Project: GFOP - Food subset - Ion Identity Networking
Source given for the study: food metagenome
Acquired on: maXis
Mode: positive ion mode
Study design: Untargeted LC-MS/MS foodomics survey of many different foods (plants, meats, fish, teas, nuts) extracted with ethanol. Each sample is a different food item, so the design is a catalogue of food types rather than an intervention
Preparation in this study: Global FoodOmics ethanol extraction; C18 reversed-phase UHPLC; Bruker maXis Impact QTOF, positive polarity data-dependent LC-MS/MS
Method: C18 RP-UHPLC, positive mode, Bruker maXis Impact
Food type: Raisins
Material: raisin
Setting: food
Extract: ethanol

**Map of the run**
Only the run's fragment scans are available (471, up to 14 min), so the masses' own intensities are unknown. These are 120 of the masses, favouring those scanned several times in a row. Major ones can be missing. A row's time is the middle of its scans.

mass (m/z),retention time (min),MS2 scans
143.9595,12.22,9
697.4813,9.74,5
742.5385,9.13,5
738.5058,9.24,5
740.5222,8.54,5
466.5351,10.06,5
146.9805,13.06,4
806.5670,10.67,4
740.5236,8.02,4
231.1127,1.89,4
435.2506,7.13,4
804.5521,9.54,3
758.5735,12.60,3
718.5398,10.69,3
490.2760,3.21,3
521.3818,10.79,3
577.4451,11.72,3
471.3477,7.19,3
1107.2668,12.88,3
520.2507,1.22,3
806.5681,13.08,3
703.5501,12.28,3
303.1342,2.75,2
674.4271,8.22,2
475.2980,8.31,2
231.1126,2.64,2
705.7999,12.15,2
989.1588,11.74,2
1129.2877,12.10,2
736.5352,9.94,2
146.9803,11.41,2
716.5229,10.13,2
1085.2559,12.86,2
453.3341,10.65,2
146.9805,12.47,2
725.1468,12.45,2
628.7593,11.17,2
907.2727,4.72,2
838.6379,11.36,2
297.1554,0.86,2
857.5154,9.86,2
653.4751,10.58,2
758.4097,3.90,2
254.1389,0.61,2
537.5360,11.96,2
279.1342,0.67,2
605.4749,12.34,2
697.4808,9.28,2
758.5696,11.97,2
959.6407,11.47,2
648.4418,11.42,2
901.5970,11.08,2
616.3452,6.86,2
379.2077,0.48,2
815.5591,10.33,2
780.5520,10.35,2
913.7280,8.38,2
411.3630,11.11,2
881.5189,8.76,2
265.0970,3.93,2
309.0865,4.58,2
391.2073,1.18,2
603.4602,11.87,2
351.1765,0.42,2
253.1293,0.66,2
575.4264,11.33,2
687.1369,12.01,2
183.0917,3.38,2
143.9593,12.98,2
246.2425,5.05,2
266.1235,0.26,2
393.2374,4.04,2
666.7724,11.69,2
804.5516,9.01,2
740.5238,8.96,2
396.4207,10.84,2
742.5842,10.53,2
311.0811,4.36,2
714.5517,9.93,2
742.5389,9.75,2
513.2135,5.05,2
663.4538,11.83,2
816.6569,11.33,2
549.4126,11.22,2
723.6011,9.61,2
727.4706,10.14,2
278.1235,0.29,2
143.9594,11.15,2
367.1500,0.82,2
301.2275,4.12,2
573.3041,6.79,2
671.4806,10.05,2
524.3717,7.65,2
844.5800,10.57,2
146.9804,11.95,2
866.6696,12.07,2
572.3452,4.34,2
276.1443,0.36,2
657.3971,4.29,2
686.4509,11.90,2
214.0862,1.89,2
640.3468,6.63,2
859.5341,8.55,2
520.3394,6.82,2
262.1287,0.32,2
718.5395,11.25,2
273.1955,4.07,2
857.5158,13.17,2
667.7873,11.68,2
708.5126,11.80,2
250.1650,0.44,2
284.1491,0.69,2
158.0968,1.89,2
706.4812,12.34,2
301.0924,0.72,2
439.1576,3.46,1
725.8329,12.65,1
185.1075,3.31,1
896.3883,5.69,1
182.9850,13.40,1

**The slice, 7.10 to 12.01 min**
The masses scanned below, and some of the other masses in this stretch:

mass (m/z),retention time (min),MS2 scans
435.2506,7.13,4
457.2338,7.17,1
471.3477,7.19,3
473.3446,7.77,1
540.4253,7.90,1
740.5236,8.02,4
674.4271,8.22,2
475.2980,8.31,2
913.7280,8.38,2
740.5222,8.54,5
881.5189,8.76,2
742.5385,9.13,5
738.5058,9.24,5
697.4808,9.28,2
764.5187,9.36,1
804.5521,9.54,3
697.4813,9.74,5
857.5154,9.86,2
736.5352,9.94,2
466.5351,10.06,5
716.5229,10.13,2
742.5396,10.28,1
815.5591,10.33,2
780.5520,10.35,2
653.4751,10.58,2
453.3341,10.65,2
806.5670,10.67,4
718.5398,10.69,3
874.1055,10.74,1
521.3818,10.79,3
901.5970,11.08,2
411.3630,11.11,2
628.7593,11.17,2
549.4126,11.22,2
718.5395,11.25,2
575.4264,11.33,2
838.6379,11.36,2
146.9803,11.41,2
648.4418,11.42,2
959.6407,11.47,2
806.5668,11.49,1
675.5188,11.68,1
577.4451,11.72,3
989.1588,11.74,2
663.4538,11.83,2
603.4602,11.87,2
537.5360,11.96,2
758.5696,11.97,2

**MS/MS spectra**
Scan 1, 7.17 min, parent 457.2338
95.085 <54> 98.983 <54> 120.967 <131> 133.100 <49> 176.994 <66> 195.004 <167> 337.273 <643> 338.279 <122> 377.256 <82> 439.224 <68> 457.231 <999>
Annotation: A weak lead: LPA 18:2, C21H39O7P, [M+Na]+. (p = 0.53).
Peaks: 95.085: C7H11+; 133.100: C10H13+; 337.273: C19H38NaO3+; 439.224: C21H37NaO6P+ loss of H2O; 457.231: C21H39NaO7P+ (precursor)

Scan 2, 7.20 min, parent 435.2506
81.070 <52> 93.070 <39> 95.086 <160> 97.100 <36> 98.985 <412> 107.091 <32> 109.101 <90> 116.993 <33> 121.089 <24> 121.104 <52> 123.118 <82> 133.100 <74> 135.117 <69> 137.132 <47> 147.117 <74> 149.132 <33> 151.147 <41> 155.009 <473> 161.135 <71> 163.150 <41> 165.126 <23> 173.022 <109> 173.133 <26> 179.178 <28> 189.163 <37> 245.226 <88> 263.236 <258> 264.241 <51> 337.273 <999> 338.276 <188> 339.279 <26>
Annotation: Elutes with scan 1, and together they fit one molecule, C21H39O7P, as [M+Na]+ there and [M+H]+ here. A weak lead: LPA 18:2, C21H39O7P, [M+H]+. (p = 0.58).
Peaks: 81.070: C6H9+; 95.086: C7H11+; 98.985: H4O4P+; 109.101: C8H13+; 123.118: C9H15+; 133.100: C10H13+; 135.117: C10H15+; 137.132: C10H17+; 147.117: C11H15+; 173.022: C3H10O6P+; 245.226: C18H29+; 263.236: C18H31O+; 337.273: C21H37O3+ loss of H3PO4

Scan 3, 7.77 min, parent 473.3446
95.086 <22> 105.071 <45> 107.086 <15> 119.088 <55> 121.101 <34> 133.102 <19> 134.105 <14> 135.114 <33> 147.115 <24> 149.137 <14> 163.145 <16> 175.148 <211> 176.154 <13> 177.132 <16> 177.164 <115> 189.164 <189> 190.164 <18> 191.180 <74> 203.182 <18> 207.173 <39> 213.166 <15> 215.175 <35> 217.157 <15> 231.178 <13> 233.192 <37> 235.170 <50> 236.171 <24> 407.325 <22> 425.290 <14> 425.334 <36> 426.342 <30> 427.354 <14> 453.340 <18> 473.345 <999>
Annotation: Small ions: 133.102 C10H13+, 121.101 C9H13+, 107.086 C8H11+, 95.086 C7H11+. Candidate ion formulas, none certain: C24H50NaO7+ 0.19. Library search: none.

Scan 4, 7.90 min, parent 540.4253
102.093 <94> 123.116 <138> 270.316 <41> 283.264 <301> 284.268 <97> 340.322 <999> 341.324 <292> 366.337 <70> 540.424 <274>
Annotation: Ion C31H58NO6+, likely [M+H]+ of C31H57NO6; structure open. (p = 0.81). Likely class: Fatty Acyls.
Peaks: 123.116: C9H15+; 270.316: C18H40N+; 283.264: C18H35O2+; 340.322: C21H42NO2+; 366.337: C23H44NO2+; 540.424: C31H58NO6+ (precursor)
Chance of each structure for C31H57NO6 [M+H]+: 0.23 CCCCCCCCCCCCCCCC(=O)OCCN1C(C)(C)CC(OC(=O)CCC(=O)O)CC1(C)C (in silico); 0.77 not listed

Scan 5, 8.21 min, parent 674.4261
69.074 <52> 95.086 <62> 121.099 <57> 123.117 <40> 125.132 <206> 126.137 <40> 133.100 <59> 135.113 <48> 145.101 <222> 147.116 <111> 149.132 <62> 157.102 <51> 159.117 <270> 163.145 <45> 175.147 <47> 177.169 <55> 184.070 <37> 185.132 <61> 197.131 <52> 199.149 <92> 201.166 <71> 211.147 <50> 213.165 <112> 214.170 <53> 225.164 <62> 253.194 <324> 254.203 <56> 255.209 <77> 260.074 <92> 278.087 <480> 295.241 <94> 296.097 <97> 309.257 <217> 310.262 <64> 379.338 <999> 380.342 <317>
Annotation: Small ions: 159.117 C12H15+, 157.102 C12H13+, 145.101 C11H13+, 125.132 C9H17+, 95.086 C7H11+. No formula scored well. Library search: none.

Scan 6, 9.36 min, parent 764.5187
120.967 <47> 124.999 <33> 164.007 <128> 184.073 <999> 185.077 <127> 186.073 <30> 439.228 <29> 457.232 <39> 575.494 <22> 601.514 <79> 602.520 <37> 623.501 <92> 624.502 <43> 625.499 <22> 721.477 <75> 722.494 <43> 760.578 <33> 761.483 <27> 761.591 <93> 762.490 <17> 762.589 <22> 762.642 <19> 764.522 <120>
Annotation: Best ion formula, uncertain: C41H76NNaO8P+. (p = 0.58). Likely class: Glycerophospholipids.
Peaks: 623.501: C39H68NaO4+; 721.477: C39H71NaO8P+ loss of C2H5N; 764.522: C41H76NNaO8P+ (precursor)

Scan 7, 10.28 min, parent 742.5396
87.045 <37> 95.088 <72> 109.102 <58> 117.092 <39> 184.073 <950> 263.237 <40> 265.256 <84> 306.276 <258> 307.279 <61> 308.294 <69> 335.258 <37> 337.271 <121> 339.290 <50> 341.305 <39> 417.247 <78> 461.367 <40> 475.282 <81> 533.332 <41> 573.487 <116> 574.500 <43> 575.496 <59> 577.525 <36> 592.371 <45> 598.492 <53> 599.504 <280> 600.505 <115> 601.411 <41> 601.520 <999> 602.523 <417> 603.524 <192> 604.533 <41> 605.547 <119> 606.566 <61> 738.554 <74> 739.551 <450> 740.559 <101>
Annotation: Best ion formula, uncertain: C41H77NO8P+. (p = 0.86). Likely class: Glycerophospholipids. A better scan would help confirm this.
Peaks: 109.102: C8H13+; 263.237: C18H31O+; 308.294: C20H38NO+; 339.290: C21H39O3+; 475.282: C24H44O7P+; 573.487: C37H65O4+; 574.500: C40H64NO+; 599.504: C39H67O4+; 601.520: C39H69O4+; 604.533: C38H70NO4+

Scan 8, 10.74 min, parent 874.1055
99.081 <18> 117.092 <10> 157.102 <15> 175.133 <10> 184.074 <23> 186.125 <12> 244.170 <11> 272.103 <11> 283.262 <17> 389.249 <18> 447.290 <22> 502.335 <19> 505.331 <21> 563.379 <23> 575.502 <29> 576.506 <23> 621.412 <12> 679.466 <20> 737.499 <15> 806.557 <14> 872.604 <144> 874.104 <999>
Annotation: Small ions: 157.102 C12H13+, 117.092 C6H13O2+, 99.081 C6H11O+. No formula scored well. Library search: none.

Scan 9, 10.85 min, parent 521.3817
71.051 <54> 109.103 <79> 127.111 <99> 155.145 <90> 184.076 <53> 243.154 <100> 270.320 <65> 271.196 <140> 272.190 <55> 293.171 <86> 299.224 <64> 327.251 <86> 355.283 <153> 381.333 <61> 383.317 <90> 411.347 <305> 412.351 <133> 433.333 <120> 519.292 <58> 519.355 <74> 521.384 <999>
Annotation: The ion is C29H54NaO6+. A better scan would help confirm this.

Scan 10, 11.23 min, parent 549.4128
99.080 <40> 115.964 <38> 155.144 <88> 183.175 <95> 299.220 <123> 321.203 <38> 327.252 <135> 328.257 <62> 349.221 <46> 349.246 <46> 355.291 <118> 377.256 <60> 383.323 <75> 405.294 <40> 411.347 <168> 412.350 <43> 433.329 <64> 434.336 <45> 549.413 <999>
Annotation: Best ion formula, uncertain: C31H58NaO6+.
Peaks: 99.080: C6H11O+; 155.144: C10H19O+; 183.175: C12H23O+; 299.220: C15H32NaO4+; 327.252: C17H36NaO4+; 433.329: C25H46NaO4+; 549.413: C31H58NaO6+ (precursor)

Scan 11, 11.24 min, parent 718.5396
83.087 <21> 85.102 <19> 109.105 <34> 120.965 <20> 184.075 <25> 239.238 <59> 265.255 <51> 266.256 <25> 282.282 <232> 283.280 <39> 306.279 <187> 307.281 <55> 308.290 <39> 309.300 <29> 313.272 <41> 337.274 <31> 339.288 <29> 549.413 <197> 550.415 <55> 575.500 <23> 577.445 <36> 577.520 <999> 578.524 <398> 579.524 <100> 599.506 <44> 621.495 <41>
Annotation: Level 3: PE 34:1 | C39H76NO8P | [M+H]+.
Peaks: 239.238: C16H31O+; 306.279: C20H36NO+; 577.520: C37H69O4+

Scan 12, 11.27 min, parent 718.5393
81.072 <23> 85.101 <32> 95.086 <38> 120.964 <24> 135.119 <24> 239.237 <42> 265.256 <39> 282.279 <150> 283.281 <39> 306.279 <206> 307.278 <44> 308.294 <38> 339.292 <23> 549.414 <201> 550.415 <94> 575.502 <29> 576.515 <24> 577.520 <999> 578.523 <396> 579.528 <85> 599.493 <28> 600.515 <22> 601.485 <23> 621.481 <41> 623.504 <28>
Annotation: phosphatidylethanolamine; PE 34:1; C39H76NO8P; [M+H]+.
Peaks: 239.237: C16H31O+; 282.279: C18H36NO+; 306.279: C20H36NO+; 577.520: C37H69O4+

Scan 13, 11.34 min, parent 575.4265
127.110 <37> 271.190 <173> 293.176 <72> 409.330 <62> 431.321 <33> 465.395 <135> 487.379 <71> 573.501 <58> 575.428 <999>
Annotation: Best ion formula, uncertain: C33H60NaO6+.
Peaks: 271.190: C15H27O4+; 409.330: C23H46NaO4+; 465.395: C29H53O4+; 487.379: C31H51O4+; 575.428: C33H60NaO6+ (precursor)

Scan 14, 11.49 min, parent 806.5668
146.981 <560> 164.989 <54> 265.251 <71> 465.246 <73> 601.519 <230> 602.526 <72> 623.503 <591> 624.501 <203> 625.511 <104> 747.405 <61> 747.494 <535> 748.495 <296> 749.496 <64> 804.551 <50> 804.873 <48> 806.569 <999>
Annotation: Best ion formula, uncertain: C44H82NNaO8P+. (p = 0.74). Likely class: Glycerophospholipids.
Peaks: 265.251: C16H34NaO+; 747.494: C41H73NaO8P+ loss of C3H9N; 806.569: C44H82NNaO8P+ (precursor)

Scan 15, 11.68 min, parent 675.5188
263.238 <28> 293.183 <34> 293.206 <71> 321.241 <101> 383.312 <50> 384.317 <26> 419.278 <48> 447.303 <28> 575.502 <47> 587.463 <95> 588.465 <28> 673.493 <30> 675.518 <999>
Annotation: Best ion formula, uncertain: C39H72NaO7+. (p = 0.50).
Peaks: 263.238: C18H31O+; 321.241: C18H34NaO3+; 419.278: C23H40NaO5+; 575.502: C35H68NaO4+; 587.463: C35H64NaO5+ loss of C4H8O2; 675.518: C39H72NaO7+ (precursor)

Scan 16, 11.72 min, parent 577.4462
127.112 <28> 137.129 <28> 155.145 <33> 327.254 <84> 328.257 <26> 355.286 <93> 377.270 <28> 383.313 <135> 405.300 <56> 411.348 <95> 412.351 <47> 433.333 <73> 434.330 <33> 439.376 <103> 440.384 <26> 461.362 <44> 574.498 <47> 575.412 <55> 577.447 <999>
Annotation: Ion C33H62NaO6+, likely [M+Na]+ of C33H62O6; structure open. (p = 0.97). Likely class: Glycerolipids.
Peaks: 127.112: C8H15O+; 327.254: C19H35O4+; 355.286: C21H39O4+; 383.313: C21H44NaO4+; 411.348: C25H47O4+; 439.376: C25H52NaO4+; 461.362: C27H50NaO4+; 577.447: C33H62NaO6+ (precursor)

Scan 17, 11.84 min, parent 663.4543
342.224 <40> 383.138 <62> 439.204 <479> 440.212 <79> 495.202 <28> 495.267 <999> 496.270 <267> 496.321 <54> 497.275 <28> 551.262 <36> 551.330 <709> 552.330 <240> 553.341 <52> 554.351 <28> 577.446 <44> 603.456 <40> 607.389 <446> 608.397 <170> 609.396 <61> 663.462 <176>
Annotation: Putatively Tris(2,4-di-tert-butylphenyl)phosphate (C42H63O4P, [M+H]+): CC(C)(C)c1ccc(OP(=O)(Oc2ccc(C(C)(C)C)cc2C(C)(C)C)Oc2ccc(C(C)(C)C)cc2C(C)(C)C)c(C(C)(C)C)c1. Belongs to Organic acids and derivatives / Organic phosphoric acids and derivatives.
Peaks: 439.204: C26H32O4P+; 495.267: C30H40O4P+; 551.330: C34H48O4P+; 663.462: C42H64O4P+ (precursor)

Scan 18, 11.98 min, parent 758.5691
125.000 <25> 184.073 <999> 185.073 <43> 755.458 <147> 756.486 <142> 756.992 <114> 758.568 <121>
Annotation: Lipid: PC 34:2 (C42H80NO8P, [M+H]+).
Peaks: 184.073: C5H15NO4P+; 758.568: C42H81NO8P+ (precursor)

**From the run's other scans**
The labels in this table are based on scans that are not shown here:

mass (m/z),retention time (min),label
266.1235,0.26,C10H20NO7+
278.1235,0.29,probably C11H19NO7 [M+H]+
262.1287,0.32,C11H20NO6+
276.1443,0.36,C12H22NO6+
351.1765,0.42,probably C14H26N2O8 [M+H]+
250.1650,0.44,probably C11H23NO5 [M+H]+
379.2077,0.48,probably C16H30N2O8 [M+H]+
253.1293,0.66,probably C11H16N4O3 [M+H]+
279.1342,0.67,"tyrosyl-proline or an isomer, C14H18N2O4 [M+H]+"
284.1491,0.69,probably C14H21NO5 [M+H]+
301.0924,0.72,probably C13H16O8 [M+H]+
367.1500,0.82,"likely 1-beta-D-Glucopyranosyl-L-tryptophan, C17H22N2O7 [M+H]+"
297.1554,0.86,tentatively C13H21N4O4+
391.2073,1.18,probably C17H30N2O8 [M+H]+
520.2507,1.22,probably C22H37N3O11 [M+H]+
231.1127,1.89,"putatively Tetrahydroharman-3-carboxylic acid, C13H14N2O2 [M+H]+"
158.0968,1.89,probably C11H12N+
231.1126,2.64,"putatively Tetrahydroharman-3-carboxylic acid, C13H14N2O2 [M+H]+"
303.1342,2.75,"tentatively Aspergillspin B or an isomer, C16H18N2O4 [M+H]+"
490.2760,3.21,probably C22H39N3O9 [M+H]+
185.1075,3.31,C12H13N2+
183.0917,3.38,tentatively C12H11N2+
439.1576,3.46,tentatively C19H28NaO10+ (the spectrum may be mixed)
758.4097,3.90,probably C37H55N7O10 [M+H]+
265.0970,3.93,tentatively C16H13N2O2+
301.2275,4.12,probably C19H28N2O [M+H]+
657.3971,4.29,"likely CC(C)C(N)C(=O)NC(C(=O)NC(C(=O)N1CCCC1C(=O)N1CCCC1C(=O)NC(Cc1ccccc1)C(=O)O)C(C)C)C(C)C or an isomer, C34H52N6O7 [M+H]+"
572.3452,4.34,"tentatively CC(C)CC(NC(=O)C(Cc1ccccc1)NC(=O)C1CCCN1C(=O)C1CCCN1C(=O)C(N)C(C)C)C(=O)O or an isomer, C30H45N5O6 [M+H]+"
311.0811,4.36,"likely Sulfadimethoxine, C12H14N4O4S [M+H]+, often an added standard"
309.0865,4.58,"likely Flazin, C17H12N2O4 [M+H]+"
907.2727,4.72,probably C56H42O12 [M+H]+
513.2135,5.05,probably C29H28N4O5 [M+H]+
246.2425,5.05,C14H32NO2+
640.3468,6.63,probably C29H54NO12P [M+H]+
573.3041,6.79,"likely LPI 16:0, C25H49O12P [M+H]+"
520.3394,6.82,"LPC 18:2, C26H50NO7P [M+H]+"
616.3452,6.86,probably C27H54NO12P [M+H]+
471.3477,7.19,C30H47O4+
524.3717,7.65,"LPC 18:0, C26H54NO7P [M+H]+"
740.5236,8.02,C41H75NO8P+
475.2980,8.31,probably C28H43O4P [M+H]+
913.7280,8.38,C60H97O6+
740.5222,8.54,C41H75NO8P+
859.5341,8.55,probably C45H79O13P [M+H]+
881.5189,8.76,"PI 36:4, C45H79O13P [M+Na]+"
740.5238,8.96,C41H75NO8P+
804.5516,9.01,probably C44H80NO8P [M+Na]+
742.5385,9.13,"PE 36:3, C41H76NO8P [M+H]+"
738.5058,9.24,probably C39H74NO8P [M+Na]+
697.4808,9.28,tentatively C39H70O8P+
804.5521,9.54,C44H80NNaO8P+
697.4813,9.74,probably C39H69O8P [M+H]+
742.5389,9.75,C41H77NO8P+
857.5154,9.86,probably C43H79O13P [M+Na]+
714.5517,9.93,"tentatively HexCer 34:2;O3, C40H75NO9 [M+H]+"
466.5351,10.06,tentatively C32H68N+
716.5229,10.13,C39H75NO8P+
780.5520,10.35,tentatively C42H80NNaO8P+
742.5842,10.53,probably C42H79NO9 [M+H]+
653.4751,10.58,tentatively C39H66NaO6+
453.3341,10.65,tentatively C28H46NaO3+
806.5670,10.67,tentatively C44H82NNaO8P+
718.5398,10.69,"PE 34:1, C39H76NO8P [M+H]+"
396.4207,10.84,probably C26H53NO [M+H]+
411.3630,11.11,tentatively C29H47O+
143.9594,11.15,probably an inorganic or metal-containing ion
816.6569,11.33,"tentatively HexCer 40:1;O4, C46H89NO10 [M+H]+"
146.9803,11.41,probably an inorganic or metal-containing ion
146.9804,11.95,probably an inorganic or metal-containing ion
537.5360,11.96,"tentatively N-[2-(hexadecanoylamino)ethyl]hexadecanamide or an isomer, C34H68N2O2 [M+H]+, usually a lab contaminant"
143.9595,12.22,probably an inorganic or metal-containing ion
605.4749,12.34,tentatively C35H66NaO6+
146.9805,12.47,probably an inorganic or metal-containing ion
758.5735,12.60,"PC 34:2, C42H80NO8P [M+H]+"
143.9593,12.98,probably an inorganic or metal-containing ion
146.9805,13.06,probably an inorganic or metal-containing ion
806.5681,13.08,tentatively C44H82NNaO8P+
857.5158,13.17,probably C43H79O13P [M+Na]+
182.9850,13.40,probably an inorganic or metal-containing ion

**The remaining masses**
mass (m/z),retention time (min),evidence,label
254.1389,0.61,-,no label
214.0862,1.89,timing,probably [M+H-NH3]+ of the molecule that gives 231.1127 (putatively Tetrahydroharman-3-carboxylic acid)
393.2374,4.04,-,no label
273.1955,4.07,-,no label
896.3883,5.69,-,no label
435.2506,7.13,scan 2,"tentatively LPA 18:2, C21H39O7P [M+H]+"
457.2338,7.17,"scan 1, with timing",probably [M+Na]+ of the molecule that gives 435.2506 (tentatively LPA 18:2)
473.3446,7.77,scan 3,no label
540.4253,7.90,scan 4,probably C31H57NO6 [M+H]+
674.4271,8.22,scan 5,no label
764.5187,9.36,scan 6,tentatively C41H76NNaO8P+
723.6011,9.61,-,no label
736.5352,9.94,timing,probably [M+Na]+ of the molecule that gives 714.5517 (tentatively HexCer 34:2;O3)
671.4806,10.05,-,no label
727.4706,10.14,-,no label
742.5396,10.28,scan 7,tentatively C41H77NO8P+
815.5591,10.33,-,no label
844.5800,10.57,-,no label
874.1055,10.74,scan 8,no label
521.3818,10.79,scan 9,probably C29H54NaO6+
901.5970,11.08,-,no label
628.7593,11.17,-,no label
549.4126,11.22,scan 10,tentatively C31H58NaO6+
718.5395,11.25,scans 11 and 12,"PE 34:1, C39H76NO8P [M+H]+"
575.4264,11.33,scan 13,tentatively C33H60NaO6+
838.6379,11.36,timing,probably [M+Na]+ of the molecule that gives 816.6569 (tentatively HexCer 40:1;O4)
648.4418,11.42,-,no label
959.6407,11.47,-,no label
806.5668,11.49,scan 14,tentatively C44H82NNaO8P+
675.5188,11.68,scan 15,tentatively C39H72NaO7+
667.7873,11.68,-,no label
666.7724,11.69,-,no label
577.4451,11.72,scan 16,probably C33H62O6 [M+Na]+
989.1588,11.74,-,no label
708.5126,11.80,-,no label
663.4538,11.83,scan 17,"putatively Tris(2,4-di-tert-butylphenyl)phosphate, C42H63O4P [M+H]+, usually a lab contaminant"
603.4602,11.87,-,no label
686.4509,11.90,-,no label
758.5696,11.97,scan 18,"PC 34:2, C42H80NO8P [M+H]+"
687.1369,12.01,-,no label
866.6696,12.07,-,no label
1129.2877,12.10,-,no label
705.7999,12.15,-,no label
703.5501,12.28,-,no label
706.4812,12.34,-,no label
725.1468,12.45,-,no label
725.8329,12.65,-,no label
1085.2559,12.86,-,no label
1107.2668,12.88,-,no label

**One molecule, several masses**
- At 1.89 min, 2 masses probably come from one molecule, putatively Tetrahydroharman-3-carboxylic acid (C13H14N2O2): 231.1127 [M+H]+ and 214.0862 [M+H-NH3]+.
- At 7.13 min, 2 masses probably come from one molecule, tentatively LPA 18:2 (C21H39O7P): 435.2506 [M+H]+ and 457.2338 [M+Na]+.
- At 9.93 min, 2 masses probably come from one molecule, tentatively HexCer 34:2;O3 (C40H75NO9): 714.5517 [M+H]+ and 736.5352 [M+Na]+.
- At 11.33 min, 2 masses probably come from one molecule, tentatively HexCer 40:1;O4 (C46H89NO10): 816.6569 [M+H]+ and 838.6379 [M+Na]+.